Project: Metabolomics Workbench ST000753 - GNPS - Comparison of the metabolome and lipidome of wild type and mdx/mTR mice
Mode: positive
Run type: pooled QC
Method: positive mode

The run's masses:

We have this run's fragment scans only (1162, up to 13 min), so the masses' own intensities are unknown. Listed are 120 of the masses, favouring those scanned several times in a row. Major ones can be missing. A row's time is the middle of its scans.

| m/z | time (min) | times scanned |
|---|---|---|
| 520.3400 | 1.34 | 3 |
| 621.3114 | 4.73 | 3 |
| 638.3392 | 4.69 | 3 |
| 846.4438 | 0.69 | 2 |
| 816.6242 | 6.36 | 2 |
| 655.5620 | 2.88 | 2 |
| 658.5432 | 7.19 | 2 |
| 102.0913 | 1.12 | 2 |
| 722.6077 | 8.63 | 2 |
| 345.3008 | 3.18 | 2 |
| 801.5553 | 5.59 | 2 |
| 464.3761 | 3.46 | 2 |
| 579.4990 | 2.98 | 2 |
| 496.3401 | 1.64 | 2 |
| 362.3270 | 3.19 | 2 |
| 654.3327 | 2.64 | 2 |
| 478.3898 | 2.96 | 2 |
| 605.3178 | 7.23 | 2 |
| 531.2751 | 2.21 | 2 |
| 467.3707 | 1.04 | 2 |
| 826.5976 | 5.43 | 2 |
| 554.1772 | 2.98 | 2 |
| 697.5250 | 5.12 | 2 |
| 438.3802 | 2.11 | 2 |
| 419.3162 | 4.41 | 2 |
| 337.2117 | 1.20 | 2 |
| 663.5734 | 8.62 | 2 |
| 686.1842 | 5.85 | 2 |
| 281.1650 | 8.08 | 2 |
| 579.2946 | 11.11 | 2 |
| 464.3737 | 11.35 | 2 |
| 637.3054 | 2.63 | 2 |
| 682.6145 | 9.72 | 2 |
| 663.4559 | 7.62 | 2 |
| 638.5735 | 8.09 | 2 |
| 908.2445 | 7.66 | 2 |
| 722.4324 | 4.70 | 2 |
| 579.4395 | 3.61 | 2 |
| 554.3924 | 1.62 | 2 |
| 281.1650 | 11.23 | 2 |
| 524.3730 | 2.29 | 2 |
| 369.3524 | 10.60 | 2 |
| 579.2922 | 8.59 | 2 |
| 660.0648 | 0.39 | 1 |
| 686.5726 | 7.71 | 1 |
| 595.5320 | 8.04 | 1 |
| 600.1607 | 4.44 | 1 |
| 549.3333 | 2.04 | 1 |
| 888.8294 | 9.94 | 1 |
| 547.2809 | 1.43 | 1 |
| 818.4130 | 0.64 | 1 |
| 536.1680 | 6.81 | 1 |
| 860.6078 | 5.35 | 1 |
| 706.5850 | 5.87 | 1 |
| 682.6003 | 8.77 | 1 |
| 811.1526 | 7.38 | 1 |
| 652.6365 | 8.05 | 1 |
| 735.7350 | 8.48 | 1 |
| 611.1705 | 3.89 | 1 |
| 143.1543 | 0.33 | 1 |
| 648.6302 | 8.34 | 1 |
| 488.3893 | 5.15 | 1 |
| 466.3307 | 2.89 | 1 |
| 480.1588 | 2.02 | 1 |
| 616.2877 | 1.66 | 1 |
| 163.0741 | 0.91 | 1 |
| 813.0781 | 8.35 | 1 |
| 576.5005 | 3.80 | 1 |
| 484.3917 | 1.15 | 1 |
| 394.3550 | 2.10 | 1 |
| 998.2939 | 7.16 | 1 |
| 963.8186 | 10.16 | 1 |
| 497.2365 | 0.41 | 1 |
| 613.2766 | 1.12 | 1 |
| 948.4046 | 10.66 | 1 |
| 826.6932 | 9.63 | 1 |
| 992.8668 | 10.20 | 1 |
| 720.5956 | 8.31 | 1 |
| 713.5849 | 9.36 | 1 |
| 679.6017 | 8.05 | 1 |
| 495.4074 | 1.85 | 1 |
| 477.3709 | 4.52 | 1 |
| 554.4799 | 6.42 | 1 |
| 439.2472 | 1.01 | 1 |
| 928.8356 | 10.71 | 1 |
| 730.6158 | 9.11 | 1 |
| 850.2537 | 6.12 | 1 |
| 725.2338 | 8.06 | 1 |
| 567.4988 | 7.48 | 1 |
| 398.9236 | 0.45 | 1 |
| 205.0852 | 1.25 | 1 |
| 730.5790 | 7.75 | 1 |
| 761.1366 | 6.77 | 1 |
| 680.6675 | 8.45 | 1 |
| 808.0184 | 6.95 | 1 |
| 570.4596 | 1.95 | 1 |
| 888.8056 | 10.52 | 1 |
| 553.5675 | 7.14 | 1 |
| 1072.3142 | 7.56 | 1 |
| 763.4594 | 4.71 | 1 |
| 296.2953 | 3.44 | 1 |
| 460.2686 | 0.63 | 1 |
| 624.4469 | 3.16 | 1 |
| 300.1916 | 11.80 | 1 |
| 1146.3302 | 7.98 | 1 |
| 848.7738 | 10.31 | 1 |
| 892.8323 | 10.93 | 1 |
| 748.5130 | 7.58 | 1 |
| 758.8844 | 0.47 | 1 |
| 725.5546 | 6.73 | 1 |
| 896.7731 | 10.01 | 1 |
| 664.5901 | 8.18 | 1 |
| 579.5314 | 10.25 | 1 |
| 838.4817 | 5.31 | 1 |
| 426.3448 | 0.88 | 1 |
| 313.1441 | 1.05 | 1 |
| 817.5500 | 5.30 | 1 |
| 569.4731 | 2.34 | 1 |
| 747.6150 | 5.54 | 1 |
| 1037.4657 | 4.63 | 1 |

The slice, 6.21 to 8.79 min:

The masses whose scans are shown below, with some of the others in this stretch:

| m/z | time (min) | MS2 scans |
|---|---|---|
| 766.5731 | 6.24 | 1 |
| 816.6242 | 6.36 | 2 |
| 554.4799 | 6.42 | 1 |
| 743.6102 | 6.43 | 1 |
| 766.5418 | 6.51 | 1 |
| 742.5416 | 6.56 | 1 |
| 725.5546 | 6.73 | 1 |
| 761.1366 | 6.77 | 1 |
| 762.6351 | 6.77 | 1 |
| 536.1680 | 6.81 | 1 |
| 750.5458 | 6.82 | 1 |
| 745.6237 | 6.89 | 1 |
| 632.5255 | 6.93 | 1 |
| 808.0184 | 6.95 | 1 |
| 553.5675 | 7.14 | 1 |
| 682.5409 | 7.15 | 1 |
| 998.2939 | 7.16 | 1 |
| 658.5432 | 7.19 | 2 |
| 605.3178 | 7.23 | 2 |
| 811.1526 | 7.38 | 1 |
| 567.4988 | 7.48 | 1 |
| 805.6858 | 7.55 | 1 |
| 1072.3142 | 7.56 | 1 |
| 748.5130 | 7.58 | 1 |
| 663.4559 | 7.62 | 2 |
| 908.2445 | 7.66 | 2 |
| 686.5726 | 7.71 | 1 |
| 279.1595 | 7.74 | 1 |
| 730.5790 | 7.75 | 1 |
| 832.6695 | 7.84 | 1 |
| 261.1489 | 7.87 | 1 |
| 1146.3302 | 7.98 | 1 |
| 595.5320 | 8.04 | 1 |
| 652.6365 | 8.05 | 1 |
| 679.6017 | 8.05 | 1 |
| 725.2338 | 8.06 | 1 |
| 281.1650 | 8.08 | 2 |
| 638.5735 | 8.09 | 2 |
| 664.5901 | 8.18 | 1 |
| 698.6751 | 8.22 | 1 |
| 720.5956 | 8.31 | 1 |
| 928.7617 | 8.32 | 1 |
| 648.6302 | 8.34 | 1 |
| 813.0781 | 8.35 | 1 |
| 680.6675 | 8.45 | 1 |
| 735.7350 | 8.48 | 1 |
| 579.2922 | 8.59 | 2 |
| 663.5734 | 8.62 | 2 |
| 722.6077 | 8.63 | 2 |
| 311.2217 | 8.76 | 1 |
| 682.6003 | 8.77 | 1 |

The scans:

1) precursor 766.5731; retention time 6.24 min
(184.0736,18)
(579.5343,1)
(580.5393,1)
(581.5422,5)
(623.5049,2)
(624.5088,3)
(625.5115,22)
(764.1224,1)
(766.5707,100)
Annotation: Lipid: PC O-36:5 (C44H80NO7P, [M+H]+).
Peaks: 184.0736 C5H15NO4P+ | 623.5049 C41H67O4+ | 766.5707 C44H81NO7P+ precursor

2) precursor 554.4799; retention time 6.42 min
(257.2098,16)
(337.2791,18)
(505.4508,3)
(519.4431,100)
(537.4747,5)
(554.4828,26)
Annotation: Ion C33H64NO5+, likely [M+NH4]+ of C33H60O5; structure open. Likely class: Glycerolipids.
Peaks: 519.4431 C33H59O4+ (loss of H2O + NH3) | 554.4828 C33H64NO5+ precursor

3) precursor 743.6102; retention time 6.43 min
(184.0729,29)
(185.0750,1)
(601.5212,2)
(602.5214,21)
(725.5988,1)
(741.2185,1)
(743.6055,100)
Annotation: sphingomyelin; SM 37:2;O2; C42H83N2O6P; [M+H]+.
Peaks: 184.0729 C5H15NO4P+ | 725.5988 C42H82N2O5P+ (loss of H2O) | 743.6055 C42H84N2O6P+ precursor

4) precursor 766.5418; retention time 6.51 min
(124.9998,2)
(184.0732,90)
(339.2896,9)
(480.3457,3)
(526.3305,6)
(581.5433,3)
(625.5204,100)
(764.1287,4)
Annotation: Ion formula C43H77NO8P+; adduct and structure open. Likely class: Glycerophospholipids.
Peaks: 184.0732 C5H15NO4P+ | 339.2896 C21H39O3+ | 526.3305 C28H49NO6P+ | 625.5204 C41H69O4+ (loss of C2H8NO4P)

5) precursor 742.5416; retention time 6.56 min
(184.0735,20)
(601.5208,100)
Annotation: Ion formula C41H77NO8P+; adduct and structure open. Likely class: Glycerophospholipids.
Peaks: 184.0735 C5H15NO4P+ | 601.5208 C39H69O4+ (loss of C2H8NO4P)

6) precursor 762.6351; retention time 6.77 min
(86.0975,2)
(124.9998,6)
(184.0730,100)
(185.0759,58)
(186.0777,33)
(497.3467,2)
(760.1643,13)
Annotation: Level 3: PC O-35:0 | C43H88NO7P | [M+H]+.
Peaks: 124.9998 C2H6O4P+ | 184.0730 C5H15NO4P+

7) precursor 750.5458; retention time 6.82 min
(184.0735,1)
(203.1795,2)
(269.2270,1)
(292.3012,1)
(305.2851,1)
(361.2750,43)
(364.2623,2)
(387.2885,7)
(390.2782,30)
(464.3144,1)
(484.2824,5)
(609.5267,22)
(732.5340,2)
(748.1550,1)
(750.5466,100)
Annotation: Ion C43H77NO7P+, likely [M+H]+ of C43H76NO7P; structure open. Likely class: Glycerophospholipids.
Peaks: 203.1795 C15H23+ | 361.2750 C23H37O3+ | 387.2885 C25H39O3+ | 484.2824 C25H43NO6P+ | 609.5267 C41H69O3+ (loss of C2H8NO4P) | 732.5340 C43H75NO6P+ (loss of H2O) | 750.5466 C43H77NO7P+ precursor

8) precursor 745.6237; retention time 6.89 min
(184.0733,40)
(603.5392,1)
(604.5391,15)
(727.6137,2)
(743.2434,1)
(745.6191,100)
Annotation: [M+H]+ of SM 37:1;O2, C42H85N2O6P (rule-based lipid annotation).
Peaks: 184.0733 C5H15NO4P+ | 727.6137 C42H84N2O5P+ (loss of H2O) | 745.6191 C42H86N2O6P+ precursor

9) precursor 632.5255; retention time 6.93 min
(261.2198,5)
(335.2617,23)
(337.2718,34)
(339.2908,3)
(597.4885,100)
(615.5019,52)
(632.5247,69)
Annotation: Ion formula C39H70NO5+; adduct and structure open. Likely class: Glycerolipids.
Peaks: 335.2617 C24H33N+• | 597.4885 C39H65O4+ (loss of H2O + NH3) | 615.5019 C39H67O5+ (loss of NH3) | 632.5247 C39H70NO5+ precursor

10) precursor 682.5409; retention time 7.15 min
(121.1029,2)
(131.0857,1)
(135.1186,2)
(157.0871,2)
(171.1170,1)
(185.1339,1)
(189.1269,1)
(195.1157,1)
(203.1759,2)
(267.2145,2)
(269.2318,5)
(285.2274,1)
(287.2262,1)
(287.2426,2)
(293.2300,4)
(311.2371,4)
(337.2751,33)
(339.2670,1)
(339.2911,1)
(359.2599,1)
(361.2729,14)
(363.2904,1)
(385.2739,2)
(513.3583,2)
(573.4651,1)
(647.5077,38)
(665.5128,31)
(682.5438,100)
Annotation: DG 40:8, C43H68O5, [M+NH4]+; diacylglycerol by its class-specific fragments.
Peaks: 311.2371 C22H31O+ | 337.2751 C21H37O3+ | 361.2729 C23H37O3+ | 385.2739 C25H37O3+ | 513.3583 C32H49O5+ (loss of C11H23N) | 665.5128 C43H69O5+ (loss of NH3) | 682.5438 C43H72NO5+ precursor

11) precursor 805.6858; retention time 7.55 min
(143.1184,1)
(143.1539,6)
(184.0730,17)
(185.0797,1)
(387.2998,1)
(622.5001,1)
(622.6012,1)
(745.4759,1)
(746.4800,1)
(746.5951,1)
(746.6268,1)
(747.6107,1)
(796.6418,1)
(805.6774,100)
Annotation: Likely the lipid SM 40:0;O3 (C45H93N2O7P, [M+H]+).
Peaks: 143.1184 C7H15N2O+ | 143.1539 C8H19N2+ | 184.0730 C5H15NO4P+ | 805.6774 C45H94N2O7P+ precursor

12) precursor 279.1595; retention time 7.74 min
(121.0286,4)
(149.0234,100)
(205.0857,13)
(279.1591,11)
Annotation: Ion C16H23O4+, likely [M+H]+ of C16H22O4; structure open. Likely class: Benzene and substituted derivatives.
Chance of each structure for C16H22O4 [M+H]+: Dibutyl phthalate, CCCCOC(=O)c1ccccc1C(=O)OCCCC: 0.38 | Diisobutyl phthalate, CC(C)COC(=O)c1ccccc1C(=O)OCC(C)C: 0.08 | Octyl hydrogen phthalate, CCCCCCCCOC(=O)c1ccccc1C(=O)O: 0.05 | Butyl isobutyl phthalate, CCCCOC(=O)c1ccccc1C(=O)OCC(C)C: 0.03 | something else: 0.46
Peaks: 149.0234 C8H5O3+ (loss of C8H18O) | 205.0857 C12H13O3+ (loss of C4H10O) | 279.1591 C16H23O4+ precursor

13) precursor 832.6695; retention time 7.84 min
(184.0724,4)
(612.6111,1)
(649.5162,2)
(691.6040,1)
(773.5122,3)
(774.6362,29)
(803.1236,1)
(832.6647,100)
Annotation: A weak lead: HexCer 42:2;O2, C48H91NO8, [M+Na]+. This ion alone may not settle the call.

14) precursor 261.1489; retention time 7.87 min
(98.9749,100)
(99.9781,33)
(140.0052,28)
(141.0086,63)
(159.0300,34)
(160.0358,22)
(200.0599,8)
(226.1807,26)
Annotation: Ion formula probably C16H21O3+. This ion alone may not settle the call.

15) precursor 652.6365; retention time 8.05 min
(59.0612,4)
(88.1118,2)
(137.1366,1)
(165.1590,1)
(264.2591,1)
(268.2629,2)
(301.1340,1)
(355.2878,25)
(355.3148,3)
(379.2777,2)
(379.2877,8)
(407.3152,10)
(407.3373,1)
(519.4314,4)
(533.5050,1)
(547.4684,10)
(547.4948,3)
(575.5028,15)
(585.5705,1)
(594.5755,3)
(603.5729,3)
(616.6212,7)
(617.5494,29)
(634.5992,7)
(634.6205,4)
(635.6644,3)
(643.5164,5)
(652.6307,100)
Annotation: Small ions: 88.1118 C5H14N+, 59.0612 C2H7N2+.

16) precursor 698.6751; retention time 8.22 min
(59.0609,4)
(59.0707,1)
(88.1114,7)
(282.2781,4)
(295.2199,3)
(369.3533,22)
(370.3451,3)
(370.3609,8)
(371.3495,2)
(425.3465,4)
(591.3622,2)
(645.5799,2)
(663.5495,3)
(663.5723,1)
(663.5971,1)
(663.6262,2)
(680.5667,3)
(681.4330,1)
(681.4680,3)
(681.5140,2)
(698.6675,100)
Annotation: Small ions: 88.1114 C5H14N+, 59.0609 C2H7N2+.

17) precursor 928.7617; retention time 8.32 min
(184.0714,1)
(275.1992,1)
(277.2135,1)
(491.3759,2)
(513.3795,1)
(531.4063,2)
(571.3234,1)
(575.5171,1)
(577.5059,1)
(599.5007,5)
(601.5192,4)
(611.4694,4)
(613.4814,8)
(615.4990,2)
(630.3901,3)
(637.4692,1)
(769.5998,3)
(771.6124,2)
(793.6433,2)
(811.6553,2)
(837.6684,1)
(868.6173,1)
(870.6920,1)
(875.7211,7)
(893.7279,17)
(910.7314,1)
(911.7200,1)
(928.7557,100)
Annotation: Ion formula probably C57H102NO8+.
Peaks: 275.1992 C18H27O2+ | 513.3795 C29H53O7+ | 531.4063 C33H55O5+ | 575.5171 C41H67O+ | 577.5059 C33H69O7+ | 599.5007 C39H67O4+ | 601.5192 C39H69O4+ | 611.4694 C39H63O5+ | 613.4814 C39H65O5+ | 615.4990 C39H67O5+ | 637.4692 C37H65O8+ | 769.5998 C48H81O7+ (loss of C9H21NO) | 771.6124 C48H83O7+ (loss of C9H19NO) | 875.7211 C53H97NO8+• | 893.7279 C57H97O7+ (loss of H2O + NH3) | 928.7557 C57H102NO8+ precursor

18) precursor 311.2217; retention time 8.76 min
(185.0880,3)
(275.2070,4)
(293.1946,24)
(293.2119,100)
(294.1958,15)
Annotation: Ion formula probably C18H31O4+. The call may need more than this one scan.
Peaks: 293.2119 C18H29O3+ (loss of H2O)

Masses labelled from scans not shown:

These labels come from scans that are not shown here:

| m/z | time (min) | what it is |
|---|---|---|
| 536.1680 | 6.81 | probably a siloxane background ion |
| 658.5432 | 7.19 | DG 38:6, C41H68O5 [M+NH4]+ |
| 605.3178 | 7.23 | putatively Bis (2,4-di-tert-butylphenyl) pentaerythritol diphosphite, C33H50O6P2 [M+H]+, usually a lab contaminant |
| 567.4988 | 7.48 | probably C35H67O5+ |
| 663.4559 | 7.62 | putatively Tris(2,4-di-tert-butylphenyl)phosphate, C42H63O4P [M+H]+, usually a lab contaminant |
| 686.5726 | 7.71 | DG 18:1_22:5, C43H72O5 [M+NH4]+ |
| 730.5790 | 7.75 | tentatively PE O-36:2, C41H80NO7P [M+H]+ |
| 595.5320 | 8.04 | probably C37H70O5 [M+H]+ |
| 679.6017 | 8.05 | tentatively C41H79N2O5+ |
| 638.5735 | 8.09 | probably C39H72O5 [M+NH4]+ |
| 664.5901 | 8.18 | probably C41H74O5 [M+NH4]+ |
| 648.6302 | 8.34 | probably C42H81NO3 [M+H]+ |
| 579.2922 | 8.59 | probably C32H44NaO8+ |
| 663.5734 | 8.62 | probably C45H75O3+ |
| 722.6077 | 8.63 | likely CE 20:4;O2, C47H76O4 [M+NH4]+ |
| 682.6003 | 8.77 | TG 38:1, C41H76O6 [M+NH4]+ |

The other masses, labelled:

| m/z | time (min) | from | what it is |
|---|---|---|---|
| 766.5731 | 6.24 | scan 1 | PC O-36:5, C44H80NO7P [M+H]+ |
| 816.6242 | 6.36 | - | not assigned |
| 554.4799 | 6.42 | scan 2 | probably C33H60O5 [M+NH4]+ |
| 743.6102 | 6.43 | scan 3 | SM 37:2;O2, C42H83N2O6P [M+H]+ |
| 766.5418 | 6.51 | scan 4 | C43H77NO8P+ |
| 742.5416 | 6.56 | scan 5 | C41H77NO8P+ |
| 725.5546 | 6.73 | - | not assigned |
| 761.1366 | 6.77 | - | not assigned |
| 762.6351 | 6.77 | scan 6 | PC O-35:0, C43H88NO7P [M+H]+ |
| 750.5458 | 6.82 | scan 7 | probably C43H76NO7P [M+H]+ |
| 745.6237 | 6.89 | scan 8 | SM 37:1;O2, C42H85N2O6P [M+H]+ |
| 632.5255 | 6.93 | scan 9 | C39H70NO5+ |
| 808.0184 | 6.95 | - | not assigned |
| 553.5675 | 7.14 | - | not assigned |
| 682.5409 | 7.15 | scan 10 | DG 40:8, C43H68O5 [M+NH4]+ |
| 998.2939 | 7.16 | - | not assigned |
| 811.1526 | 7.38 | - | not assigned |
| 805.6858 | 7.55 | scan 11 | likely SM 40:0;O3, C45H93N2O7P [M+H]+ |
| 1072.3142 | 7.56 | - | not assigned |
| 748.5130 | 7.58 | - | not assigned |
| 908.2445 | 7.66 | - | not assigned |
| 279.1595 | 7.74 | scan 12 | probably C16H22O4 [M+H]+ |
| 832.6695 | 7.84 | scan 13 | tentatively HexCer 42:2;O2, C48H91NO8 [M+Na]+ |
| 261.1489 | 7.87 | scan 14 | tentatively C16H21O3+ |
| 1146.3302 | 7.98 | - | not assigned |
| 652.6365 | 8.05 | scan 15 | not assigned |
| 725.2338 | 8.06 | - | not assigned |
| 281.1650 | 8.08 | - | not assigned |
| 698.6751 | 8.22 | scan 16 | not assigned |
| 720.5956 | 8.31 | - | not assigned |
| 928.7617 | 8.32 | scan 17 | tentatively C57H102NO8+ |
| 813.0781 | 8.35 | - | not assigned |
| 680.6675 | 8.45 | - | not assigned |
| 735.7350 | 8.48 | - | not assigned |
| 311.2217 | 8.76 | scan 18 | tentatively C18H31O4+ |